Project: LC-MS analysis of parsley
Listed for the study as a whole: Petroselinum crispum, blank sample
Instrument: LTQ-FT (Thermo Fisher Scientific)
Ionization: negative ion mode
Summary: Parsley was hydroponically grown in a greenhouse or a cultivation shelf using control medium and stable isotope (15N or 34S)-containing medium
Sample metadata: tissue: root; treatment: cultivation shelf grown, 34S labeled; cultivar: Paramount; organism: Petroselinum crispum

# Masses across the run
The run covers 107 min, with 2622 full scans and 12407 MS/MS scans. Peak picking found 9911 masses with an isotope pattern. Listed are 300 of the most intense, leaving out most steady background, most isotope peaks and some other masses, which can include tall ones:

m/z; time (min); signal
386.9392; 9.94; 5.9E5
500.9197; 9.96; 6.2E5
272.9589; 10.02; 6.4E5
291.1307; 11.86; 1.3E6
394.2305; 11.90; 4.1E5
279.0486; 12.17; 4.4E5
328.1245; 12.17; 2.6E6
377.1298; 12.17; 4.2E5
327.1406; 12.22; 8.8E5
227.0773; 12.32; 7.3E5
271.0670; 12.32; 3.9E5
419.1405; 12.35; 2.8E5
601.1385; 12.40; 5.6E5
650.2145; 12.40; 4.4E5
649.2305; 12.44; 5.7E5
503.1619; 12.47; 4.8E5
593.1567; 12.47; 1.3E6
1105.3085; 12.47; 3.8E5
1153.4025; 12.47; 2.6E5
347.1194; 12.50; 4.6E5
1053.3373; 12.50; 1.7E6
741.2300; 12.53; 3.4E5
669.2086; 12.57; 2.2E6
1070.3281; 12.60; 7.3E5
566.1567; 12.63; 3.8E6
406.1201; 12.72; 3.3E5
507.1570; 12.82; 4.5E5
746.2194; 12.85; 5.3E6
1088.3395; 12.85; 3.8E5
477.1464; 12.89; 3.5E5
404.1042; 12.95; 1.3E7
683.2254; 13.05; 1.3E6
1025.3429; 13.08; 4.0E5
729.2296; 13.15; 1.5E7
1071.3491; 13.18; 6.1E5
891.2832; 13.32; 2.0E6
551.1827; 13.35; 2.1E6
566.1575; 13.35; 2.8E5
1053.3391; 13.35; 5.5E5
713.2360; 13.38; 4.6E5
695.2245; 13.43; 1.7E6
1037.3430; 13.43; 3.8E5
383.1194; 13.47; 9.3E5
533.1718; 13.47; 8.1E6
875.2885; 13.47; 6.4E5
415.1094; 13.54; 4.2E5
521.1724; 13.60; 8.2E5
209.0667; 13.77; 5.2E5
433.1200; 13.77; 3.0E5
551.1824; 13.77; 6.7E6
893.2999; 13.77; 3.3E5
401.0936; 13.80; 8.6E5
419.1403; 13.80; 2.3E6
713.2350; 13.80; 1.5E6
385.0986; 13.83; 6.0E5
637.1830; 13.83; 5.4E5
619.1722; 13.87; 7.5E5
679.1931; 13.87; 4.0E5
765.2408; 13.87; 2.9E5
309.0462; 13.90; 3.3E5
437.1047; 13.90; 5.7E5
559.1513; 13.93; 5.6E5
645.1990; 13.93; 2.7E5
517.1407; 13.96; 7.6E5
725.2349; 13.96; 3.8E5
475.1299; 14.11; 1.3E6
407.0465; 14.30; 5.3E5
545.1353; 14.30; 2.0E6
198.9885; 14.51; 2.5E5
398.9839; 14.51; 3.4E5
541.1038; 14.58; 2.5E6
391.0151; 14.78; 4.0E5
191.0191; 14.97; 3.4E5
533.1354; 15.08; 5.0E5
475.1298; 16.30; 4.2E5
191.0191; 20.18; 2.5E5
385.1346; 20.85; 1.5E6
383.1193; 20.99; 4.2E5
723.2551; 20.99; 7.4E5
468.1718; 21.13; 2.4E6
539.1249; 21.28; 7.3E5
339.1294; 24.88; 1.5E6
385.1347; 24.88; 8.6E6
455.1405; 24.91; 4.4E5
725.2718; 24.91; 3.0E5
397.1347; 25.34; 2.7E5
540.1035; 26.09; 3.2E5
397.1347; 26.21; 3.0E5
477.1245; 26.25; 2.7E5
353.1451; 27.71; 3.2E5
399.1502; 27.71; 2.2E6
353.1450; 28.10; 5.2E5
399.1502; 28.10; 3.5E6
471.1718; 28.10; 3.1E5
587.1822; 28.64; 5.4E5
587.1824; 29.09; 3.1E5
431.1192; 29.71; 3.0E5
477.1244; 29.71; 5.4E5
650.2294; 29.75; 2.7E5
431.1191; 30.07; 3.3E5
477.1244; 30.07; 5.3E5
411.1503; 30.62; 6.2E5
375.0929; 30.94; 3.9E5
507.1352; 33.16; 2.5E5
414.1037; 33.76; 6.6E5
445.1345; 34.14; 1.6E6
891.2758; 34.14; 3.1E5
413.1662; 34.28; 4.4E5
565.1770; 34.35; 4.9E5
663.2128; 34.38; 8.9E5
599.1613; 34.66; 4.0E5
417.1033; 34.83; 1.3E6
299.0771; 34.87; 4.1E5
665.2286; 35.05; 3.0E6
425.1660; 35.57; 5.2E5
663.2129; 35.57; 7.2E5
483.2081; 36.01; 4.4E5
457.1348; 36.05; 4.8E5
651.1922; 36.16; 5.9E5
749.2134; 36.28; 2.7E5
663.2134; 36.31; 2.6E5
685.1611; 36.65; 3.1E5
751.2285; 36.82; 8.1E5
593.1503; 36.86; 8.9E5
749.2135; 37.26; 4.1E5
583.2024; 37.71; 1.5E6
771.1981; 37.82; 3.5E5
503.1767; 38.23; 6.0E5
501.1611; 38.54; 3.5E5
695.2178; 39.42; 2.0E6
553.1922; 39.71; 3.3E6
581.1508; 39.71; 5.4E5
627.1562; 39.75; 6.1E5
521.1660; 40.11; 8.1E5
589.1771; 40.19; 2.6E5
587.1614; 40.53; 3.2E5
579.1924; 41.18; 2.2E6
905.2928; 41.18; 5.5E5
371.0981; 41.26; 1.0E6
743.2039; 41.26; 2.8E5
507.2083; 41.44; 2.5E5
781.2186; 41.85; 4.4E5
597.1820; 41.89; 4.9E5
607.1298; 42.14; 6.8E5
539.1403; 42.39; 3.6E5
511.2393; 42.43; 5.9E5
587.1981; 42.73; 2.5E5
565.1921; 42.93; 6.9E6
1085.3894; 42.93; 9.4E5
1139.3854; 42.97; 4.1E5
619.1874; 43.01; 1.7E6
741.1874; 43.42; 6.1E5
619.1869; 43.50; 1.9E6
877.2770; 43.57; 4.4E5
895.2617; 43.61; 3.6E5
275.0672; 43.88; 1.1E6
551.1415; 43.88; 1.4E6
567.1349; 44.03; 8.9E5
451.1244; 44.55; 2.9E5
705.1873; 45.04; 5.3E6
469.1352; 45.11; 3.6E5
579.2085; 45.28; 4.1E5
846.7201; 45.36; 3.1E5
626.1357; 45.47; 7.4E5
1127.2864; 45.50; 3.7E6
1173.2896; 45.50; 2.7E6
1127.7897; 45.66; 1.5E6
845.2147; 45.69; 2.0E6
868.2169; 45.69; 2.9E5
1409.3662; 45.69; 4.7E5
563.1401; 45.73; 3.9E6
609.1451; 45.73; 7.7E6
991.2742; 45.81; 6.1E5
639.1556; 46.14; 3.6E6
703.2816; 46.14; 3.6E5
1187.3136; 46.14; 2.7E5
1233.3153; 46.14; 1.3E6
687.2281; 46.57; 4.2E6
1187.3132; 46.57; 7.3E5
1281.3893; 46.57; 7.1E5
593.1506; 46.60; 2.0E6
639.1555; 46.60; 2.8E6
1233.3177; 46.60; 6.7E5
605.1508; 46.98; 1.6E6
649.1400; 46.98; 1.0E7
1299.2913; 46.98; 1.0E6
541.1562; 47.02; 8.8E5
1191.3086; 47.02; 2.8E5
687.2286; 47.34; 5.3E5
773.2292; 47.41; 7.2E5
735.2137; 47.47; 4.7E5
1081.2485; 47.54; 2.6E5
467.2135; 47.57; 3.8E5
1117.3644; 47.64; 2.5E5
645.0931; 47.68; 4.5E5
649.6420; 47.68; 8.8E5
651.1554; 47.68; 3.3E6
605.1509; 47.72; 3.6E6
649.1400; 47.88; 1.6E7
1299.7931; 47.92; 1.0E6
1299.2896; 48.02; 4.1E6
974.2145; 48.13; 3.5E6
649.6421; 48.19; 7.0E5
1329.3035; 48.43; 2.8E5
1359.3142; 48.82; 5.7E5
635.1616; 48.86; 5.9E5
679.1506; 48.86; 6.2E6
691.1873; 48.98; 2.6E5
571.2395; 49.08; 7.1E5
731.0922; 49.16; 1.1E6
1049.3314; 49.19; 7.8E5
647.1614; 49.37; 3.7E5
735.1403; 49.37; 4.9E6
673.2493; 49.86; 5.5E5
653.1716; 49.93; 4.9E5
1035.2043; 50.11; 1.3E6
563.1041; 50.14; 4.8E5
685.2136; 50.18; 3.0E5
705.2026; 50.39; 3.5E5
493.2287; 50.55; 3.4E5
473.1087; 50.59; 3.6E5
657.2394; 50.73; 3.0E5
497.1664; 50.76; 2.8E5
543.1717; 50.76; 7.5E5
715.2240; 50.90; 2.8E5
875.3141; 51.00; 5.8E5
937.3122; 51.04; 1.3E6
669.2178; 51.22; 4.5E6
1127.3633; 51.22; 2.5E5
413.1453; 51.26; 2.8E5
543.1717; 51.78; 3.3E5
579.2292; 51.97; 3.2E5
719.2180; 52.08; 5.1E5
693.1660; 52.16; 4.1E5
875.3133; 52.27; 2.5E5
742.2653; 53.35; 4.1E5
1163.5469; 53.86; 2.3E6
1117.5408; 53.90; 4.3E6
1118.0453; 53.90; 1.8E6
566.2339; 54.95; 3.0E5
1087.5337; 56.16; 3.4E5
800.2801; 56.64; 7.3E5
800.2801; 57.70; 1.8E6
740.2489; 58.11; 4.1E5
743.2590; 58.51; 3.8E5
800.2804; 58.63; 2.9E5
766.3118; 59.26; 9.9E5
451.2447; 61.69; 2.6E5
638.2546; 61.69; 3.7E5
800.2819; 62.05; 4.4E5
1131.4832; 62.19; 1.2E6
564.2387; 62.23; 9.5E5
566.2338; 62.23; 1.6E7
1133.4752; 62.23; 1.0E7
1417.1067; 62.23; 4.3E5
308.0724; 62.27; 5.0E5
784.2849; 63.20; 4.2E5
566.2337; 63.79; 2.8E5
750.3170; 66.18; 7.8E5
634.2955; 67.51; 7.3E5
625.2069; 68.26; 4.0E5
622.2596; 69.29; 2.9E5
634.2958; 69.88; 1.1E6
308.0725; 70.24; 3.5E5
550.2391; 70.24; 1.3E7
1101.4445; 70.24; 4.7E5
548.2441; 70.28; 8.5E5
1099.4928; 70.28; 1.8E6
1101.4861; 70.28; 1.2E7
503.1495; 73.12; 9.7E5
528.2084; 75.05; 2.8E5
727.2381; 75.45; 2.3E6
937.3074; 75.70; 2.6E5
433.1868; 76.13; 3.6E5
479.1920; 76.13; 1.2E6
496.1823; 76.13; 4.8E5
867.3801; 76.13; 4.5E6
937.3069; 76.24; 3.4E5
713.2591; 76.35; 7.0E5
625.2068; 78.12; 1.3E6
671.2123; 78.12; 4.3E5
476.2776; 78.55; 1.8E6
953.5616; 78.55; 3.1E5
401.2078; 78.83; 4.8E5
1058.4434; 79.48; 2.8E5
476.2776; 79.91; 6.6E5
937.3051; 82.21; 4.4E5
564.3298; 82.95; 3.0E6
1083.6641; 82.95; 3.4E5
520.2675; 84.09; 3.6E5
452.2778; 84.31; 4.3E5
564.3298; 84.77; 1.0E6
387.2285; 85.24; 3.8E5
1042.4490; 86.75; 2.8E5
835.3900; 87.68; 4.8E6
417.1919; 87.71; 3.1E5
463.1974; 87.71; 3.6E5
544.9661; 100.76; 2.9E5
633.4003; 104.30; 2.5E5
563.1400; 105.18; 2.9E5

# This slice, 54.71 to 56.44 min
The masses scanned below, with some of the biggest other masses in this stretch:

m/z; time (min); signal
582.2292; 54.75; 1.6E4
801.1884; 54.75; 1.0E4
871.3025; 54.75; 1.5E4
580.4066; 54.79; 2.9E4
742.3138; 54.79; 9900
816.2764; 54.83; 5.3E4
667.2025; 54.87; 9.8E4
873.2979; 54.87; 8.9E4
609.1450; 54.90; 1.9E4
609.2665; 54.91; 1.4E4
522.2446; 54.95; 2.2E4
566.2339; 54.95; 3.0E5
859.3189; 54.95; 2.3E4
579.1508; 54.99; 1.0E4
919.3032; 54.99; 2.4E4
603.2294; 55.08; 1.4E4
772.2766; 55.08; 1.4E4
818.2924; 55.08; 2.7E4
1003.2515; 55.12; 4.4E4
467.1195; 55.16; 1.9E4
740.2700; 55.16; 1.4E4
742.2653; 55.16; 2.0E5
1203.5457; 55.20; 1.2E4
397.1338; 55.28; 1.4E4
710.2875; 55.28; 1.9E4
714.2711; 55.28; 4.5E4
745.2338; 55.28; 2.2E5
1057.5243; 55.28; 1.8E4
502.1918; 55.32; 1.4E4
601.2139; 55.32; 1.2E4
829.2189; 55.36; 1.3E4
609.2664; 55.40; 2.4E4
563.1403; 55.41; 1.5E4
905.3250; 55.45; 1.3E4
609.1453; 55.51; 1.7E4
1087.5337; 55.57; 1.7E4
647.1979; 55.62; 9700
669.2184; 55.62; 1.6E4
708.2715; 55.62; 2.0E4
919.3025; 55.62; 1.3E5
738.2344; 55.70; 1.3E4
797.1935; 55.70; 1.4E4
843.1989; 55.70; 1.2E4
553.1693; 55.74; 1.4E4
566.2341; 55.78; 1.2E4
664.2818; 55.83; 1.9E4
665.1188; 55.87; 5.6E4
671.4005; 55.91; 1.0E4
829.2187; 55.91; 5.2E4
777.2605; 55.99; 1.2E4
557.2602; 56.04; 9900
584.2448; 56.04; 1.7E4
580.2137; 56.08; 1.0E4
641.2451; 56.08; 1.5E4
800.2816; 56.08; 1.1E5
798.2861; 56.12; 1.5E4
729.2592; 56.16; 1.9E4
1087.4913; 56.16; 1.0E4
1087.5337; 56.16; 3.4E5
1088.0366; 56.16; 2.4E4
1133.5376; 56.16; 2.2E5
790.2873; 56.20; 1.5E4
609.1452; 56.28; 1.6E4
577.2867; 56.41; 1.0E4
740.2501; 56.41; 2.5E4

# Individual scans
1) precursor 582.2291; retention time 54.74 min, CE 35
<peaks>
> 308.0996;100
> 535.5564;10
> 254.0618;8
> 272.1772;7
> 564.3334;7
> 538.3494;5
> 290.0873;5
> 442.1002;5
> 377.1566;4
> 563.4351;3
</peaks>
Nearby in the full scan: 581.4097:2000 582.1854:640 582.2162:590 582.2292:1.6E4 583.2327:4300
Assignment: Ranked ion formulas (unconfirmed): C26H36N3O12-, score 0.09.

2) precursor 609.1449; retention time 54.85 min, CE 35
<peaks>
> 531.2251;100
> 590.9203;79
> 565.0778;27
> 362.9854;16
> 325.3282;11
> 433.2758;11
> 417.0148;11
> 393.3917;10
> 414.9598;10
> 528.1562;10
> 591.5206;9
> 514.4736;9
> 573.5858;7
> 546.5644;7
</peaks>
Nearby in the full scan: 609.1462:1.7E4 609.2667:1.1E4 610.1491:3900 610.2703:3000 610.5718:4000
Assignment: Tentative composition C27H29O16-. Much of the strong signal is not assigned to this ion.

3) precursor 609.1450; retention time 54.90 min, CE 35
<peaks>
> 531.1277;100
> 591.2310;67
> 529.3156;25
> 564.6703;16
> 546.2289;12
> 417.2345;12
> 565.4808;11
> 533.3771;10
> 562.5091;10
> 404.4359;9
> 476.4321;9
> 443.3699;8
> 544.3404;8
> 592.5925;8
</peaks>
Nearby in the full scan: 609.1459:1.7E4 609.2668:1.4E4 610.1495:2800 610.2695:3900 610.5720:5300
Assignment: Tentative composition C27H29O16-. This scan alone may not settle the call. Much of the strong signal is not assigned to this ion. The spectrum may be mixed.

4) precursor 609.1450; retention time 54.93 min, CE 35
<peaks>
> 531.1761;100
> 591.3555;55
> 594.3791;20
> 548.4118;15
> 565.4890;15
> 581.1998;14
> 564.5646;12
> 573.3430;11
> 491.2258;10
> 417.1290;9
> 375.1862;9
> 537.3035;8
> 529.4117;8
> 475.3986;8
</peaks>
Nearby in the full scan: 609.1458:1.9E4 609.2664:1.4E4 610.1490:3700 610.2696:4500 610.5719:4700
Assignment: Tentative composition C27H29O16-. This scan alone may not settle the call. Much of the strong signal is not assigned to this ion.

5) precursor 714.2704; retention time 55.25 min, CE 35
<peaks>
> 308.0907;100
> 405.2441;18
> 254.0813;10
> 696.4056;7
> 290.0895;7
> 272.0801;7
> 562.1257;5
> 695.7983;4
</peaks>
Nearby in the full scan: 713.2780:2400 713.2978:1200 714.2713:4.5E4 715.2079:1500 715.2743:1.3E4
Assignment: Unassigned.

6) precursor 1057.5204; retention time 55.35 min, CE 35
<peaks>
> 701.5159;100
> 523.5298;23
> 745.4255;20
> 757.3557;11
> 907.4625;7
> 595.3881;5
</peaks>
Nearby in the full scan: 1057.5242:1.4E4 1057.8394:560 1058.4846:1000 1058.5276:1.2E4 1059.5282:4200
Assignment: Tentative composition C52H81O22-. (p = 0.55).
Ranked candidates for C52H82O22 [M-H]-: CC1(C)CCC2(C(=O)OC3OC(CO)C(O)C(O)C3O)CCC3(C)C(=CCC4C5(C)CCC(OC6OC(C(=O)O)C(OC7OC(CO)C(O)C7O)C(OC7OC(CO)C(O)C7O)C6O)C(C)(C)C5CCC43C)C2C1 0.22; CC1(C)CCC2(C(=O)OC3OC(CO)C(O)C(O)C3O)CCC3(C)C(=CCC4C5(C)CCC(OC6OC(C(=O)O)C(OC7OCC(O)C(O)C7O)C(O)C6OC6OCC(O)C(O)C6O)C(C)(C)C5CCC43C)C2C1 0.04; none of these 0.74
Peaks: m/z 701.5159 C46H69O5-; m/z 745.4255 C34H65O17-

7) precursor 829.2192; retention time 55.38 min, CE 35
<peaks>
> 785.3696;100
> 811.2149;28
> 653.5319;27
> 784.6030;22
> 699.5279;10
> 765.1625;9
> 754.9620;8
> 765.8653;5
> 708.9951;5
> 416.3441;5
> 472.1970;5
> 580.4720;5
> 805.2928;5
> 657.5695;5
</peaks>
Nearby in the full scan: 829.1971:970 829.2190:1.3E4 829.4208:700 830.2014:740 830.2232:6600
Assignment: Tentative composition C39H41O20-. Much of the strong signal is not assigned to this ion.

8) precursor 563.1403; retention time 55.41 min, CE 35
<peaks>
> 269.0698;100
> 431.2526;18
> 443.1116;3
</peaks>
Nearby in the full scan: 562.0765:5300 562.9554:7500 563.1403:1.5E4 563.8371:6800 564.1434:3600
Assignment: Tentative composition C26H27O14-. Another ion of the same compound would help confirm this. Much of the strong signal is not assigned to this ion. The spectrum may be mixed.

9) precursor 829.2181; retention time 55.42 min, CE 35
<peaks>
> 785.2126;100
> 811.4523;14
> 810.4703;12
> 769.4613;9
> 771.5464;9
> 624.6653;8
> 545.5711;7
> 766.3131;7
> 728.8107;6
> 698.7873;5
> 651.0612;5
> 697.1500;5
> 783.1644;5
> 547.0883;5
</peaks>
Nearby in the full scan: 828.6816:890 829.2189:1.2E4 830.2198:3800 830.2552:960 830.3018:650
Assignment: Tentative composition C39H41O20-. This scan alone may not settle the call. Much of the strong signal is not assigned to this ion.

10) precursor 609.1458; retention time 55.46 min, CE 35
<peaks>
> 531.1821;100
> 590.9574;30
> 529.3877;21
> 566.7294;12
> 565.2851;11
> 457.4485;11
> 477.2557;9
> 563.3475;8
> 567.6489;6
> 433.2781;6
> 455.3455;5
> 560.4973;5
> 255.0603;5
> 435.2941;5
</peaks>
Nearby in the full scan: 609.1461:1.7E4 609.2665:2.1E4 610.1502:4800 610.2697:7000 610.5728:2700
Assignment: Tentative composition C27H29O16-. Much of the strong signal is not assigned to this ion. The spectrum may be mixed.

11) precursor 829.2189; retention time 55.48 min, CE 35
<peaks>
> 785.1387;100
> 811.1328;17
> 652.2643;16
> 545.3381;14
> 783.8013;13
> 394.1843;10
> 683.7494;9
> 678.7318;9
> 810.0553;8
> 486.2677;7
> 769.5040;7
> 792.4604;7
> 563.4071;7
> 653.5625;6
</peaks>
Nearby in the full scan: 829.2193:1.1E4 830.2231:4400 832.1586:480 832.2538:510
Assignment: Tentative composition C39H41O20-. Much of the strong signal is not assigned to this ion.

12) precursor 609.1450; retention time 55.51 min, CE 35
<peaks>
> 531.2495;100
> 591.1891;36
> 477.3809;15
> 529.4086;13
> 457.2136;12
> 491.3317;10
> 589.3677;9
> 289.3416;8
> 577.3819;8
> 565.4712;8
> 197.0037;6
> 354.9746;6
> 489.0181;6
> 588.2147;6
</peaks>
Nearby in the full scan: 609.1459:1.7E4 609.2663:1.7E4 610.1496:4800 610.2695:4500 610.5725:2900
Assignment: Composition C27H29O16-; not identified further. Much of the strong signal is not assigned to this ion. The spectrum may be mixed.

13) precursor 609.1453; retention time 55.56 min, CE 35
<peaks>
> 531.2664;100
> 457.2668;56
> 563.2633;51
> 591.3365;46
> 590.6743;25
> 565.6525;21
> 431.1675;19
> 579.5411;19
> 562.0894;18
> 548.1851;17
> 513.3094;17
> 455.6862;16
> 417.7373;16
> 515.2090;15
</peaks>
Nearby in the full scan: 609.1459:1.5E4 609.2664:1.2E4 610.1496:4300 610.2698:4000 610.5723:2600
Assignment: Tentative composition C27H29O16-. Much of the strong signal is not assigned to this ion. The spectrum may be mixed.

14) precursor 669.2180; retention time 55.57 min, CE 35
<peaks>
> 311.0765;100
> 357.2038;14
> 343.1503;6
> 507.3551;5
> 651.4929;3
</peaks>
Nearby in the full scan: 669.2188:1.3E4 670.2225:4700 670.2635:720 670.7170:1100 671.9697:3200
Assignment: Ranked ion formulas (unconfirmed): C38H39O7P2-, score 0.30.

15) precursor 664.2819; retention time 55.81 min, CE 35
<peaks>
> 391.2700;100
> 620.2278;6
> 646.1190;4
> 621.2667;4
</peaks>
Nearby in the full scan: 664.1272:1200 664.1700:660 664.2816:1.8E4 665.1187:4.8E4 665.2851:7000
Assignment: Ranked ion formulas (unconfirmed): C29H46NO16-, score 0.72.

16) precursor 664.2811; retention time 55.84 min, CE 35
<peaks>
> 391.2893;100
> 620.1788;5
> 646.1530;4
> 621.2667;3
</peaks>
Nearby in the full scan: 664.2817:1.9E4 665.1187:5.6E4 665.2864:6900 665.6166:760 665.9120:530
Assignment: Ranked ion formulas (unconfirmed): C29H46NO16-, score 0.79. The first would be C29H47NO16 as [M-H]-.

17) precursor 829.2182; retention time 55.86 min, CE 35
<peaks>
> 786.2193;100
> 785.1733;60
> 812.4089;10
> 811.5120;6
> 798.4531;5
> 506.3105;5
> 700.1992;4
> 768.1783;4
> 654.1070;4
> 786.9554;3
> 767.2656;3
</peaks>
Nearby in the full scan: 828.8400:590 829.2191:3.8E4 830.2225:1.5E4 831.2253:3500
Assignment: Tentative composition C39H41O20-. This scan alone may not settle the call. Much of the strong signal is not assigned to this ion.

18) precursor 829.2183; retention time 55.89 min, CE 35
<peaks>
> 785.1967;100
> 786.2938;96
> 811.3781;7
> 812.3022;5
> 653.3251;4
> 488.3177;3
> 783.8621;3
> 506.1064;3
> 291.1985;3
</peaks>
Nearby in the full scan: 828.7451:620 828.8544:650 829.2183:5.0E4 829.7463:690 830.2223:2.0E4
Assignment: Tentative composition C39H41O20-. (p = 0.57).
Peaks: m/z 785.1967 C37H37O19-

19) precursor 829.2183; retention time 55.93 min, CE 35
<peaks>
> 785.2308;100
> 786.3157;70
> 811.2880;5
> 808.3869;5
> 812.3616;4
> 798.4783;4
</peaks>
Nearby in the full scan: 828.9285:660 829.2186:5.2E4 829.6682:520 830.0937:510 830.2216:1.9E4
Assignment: Tentative composition C39H41O20-. (p = 0.61).
Peaks: m/z 785.2308 C38H41O18-

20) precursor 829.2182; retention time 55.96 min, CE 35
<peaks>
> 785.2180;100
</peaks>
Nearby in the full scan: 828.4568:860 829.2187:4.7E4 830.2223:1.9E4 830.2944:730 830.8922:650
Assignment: Tentative composition C39H41O20-. This scan alone may not settle the call.

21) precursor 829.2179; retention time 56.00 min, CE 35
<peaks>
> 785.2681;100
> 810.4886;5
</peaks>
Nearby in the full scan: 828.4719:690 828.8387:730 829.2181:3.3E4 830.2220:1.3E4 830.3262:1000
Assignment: Tentative composition C39H41O20-. This scan alone may not settle the call. Much of the strong signal is not assigned to this ion.

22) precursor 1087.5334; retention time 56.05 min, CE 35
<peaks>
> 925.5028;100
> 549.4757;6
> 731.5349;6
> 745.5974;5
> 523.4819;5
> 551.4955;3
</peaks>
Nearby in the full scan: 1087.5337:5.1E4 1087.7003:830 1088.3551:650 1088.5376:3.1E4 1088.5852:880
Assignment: Tentative composition C53H83O23-. (p = 0.64).
Ranked candidates for C53H84O23 [M-H]-: Stipuleanoside r2, CC1(C)CCC2(C(=O)OC3OC(CO)C(O)C(O)C3O)CCC3(C)C(=CCC4C5(C)CCC(OC6OC(C(=O)O)C(OC7OC(CO)C(O)C7O)C(OC7OC(CO)C(O)C(O)C7O)C6O)C(C)(C)C5CCC43C)C2C1 0.12; Kalopanax-Saponin F, CC1(C)CCC2(C(=O)OC3OC(CO)C(O)C(O)C3O)CCC3(C)C(=CCC4C5(C)CCC(OC6OC(C(=O)O)C(O)C(OC7OC(CO)C(O)C(O)C7O)C6OC6OCC(O)C(O)C6O)C(C)(C)C5CCC43C)C2C1 0.05; Tarasaponin IV, CC1(C)CCC2(C(=O)OC3OC(CO)C(O)C(O)C3O)CCC3(C)C(=CCC4C5(C)CCC(OC6OC(C(=O)O)C(OC7OC(CO)C(O)C7O)C(O)C6OC6OC(CO)C(O)C(O)C6O)C(C)(C)C5CCC43C)C2C1 0.04; none of these 0.79
Peaks: m/z 731.5349 C40H75O11-; m/z 925.5028 C44H77O20-

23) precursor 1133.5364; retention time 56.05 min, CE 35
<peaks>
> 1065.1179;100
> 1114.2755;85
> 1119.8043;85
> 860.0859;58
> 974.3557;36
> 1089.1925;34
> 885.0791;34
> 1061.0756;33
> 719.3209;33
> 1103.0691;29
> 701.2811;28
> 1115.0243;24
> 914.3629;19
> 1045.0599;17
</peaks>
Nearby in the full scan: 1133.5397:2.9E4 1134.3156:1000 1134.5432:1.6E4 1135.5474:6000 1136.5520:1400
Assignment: Tentative composition C54H85O25-. This scan alone may not settle the call. Much of the strong signal is not assigned to this ion.

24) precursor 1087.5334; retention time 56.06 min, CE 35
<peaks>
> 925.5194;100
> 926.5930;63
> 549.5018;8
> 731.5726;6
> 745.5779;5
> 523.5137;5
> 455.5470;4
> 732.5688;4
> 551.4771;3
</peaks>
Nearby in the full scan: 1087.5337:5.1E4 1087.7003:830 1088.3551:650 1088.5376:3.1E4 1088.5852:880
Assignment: Tentative composition C53H83O23-. Another ion of the same compound would help confirm this. (p = 0.69)

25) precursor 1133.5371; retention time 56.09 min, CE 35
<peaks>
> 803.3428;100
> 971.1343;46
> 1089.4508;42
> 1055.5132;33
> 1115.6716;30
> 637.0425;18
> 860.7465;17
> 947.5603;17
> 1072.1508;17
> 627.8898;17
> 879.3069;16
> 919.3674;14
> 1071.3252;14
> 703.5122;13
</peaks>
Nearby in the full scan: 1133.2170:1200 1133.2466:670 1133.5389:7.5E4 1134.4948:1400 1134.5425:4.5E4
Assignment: Tentative composition C54H85O25-. This scan alone may not settle the call.

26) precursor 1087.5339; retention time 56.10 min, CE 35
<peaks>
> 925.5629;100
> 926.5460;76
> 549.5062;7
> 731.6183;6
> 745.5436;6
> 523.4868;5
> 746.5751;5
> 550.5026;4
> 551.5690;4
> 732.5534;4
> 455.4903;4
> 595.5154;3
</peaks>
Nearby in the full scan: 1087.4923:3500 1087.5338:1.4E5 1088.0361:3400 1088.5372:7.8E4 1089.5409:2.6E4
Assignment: Tentative composition C53H83O23-. Another ion of the same compound would help confirm this. Much of the strong signal is not assigned to this ion.

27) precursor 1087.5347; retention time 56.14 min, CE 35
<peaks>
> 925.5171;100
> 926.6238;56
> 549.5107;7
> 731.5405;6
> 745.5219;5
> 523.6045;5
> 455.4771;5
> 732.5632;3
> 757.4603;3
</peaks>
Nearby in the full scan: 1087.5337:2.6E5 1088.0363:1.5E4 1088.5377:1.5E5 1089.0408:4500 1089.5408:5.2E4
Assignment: Tentative composition C53H83O23-. Another ion of the same compound would help confirm this. (p = 0.71).
Peaks: m/z 925.5171 C48H77O17-

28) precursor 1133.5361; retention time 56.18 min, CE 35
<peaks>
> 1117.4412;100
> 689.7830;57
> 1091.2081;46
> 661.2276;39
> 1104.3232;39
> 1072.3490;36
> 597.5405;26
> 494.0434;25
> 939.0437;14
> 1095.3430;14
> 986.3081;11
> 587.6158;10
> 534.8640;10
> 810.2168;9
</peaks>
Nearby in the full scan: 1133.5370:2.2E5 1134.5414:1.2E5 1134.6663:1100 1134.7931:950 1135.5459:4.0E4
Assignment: Composition C54H85O25-; not identified further. Another ion of the same compound would help confirm this. Much of the strong signal is not assigned to this ion.

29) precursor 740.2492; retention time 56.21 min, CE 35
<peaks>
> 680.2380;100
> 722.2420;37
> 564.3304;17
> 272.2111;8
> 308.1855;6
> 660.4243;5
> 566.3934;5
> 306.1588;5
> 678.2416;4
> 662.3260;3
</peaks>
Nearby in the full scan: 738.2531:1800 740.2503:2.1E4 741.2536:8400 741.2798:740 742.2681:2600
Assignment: Ranked ion formulas (unconfirmed): C38H45BrF2N3O5-, score 0.86; C36H42N3O12S-, score 0.14. The first would be C38H46BrF2N3O5 as [M-H]-. Under C38H45BrF2N3O5-: peaks explained: 722.2420 C38H43BrF2N3O4-, 680.2380 C37H44BrFNO5-, 564.3304 C35H44F2NO3-, 308.1855 C17H26NO4-.

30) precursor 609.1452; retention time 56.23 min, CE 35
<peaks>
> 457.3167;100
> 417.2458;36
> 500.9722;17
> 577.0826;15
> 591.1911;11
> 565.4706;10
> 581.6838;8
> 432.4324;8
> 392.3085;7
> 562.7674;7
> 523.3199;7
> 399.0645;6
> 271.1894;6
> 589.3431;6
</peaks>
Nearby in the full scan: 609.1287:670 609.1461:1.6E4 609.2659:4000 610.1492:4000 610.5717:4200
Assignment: Tentative composition C27H29O16-. Much of the strong signal is not assigned to this ion.

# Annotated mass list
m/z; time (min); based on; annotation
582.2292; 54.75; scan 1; no label
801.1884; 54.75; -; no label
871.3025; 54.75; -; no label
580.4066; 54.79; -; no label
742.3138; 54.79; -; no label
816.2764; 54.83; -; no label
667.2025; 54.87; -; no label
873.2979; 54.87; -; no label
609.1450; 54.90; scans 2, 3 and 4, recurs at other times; tentatively C27H29O16- (the spectrum may be mixed) (perhaps background, or a peak's tail)
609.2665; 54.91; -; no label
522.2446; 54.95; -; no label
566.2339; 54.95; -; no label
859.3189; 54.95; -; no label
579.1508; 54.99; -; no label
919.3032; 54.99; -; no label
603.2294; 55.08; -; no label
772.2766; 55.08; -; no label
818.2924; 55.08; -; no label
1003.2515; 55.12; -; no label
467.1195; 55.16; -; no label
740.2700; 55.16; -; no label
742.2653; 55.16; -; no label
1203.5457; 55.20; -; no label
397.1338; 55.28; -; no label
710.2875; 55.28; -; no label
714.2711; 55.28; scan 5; no label
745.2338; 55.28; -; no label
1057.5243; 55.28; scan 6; tentatively C52H81O22-
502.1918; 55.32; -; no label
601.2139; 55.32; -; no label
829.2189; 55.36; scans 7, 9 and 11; tentatively C39H41O20- (the spectrum may be mixed)
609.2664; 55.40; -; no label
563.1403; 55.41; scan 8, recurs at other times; tentatively C26H27O14- (the spectrum may be mixed) (perhaps background, or a peak's tail)
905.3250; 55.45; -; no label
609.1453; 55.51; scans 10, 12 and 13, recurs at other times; tentatively C27H29O16- (the spectrum may be mixed) (perhaps background, or a peak's tail)
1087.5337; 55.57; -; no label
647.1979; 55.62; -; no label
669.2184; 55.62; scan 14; no label
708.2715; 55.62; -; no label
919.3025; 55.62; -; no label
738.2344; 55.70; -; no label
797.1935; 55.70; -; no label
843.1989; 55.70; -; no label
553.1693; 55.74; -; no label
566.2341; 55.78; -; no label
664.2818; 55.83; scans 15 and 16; no label
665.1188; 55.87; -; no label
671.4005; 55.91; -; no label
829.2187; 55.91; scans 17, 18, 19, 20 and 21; tentatively C39H41O20- (the spectrum may be mixed)
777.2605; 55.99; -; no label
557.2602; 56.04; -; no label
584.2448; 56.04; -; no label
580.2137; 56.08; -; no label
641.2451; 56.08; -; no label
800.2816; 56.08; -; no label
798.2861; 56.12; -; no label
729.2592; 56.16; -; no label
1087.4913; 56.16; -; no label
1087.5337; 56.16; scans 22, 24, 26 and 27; tentatively C53H83O23-
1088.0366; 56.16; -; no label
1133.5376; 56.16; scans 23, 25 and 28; tentatively C54H85O25- (the spectrum may be mixed)
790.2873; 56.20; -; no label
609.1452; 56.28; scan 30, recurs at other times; tentatively C27H29O16- (the spectrum may be mixed) (perhaps background, or a peak's tail)
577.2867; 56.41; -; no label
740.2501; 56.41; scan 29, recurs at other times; no label (perhaps background, or a peak's tail)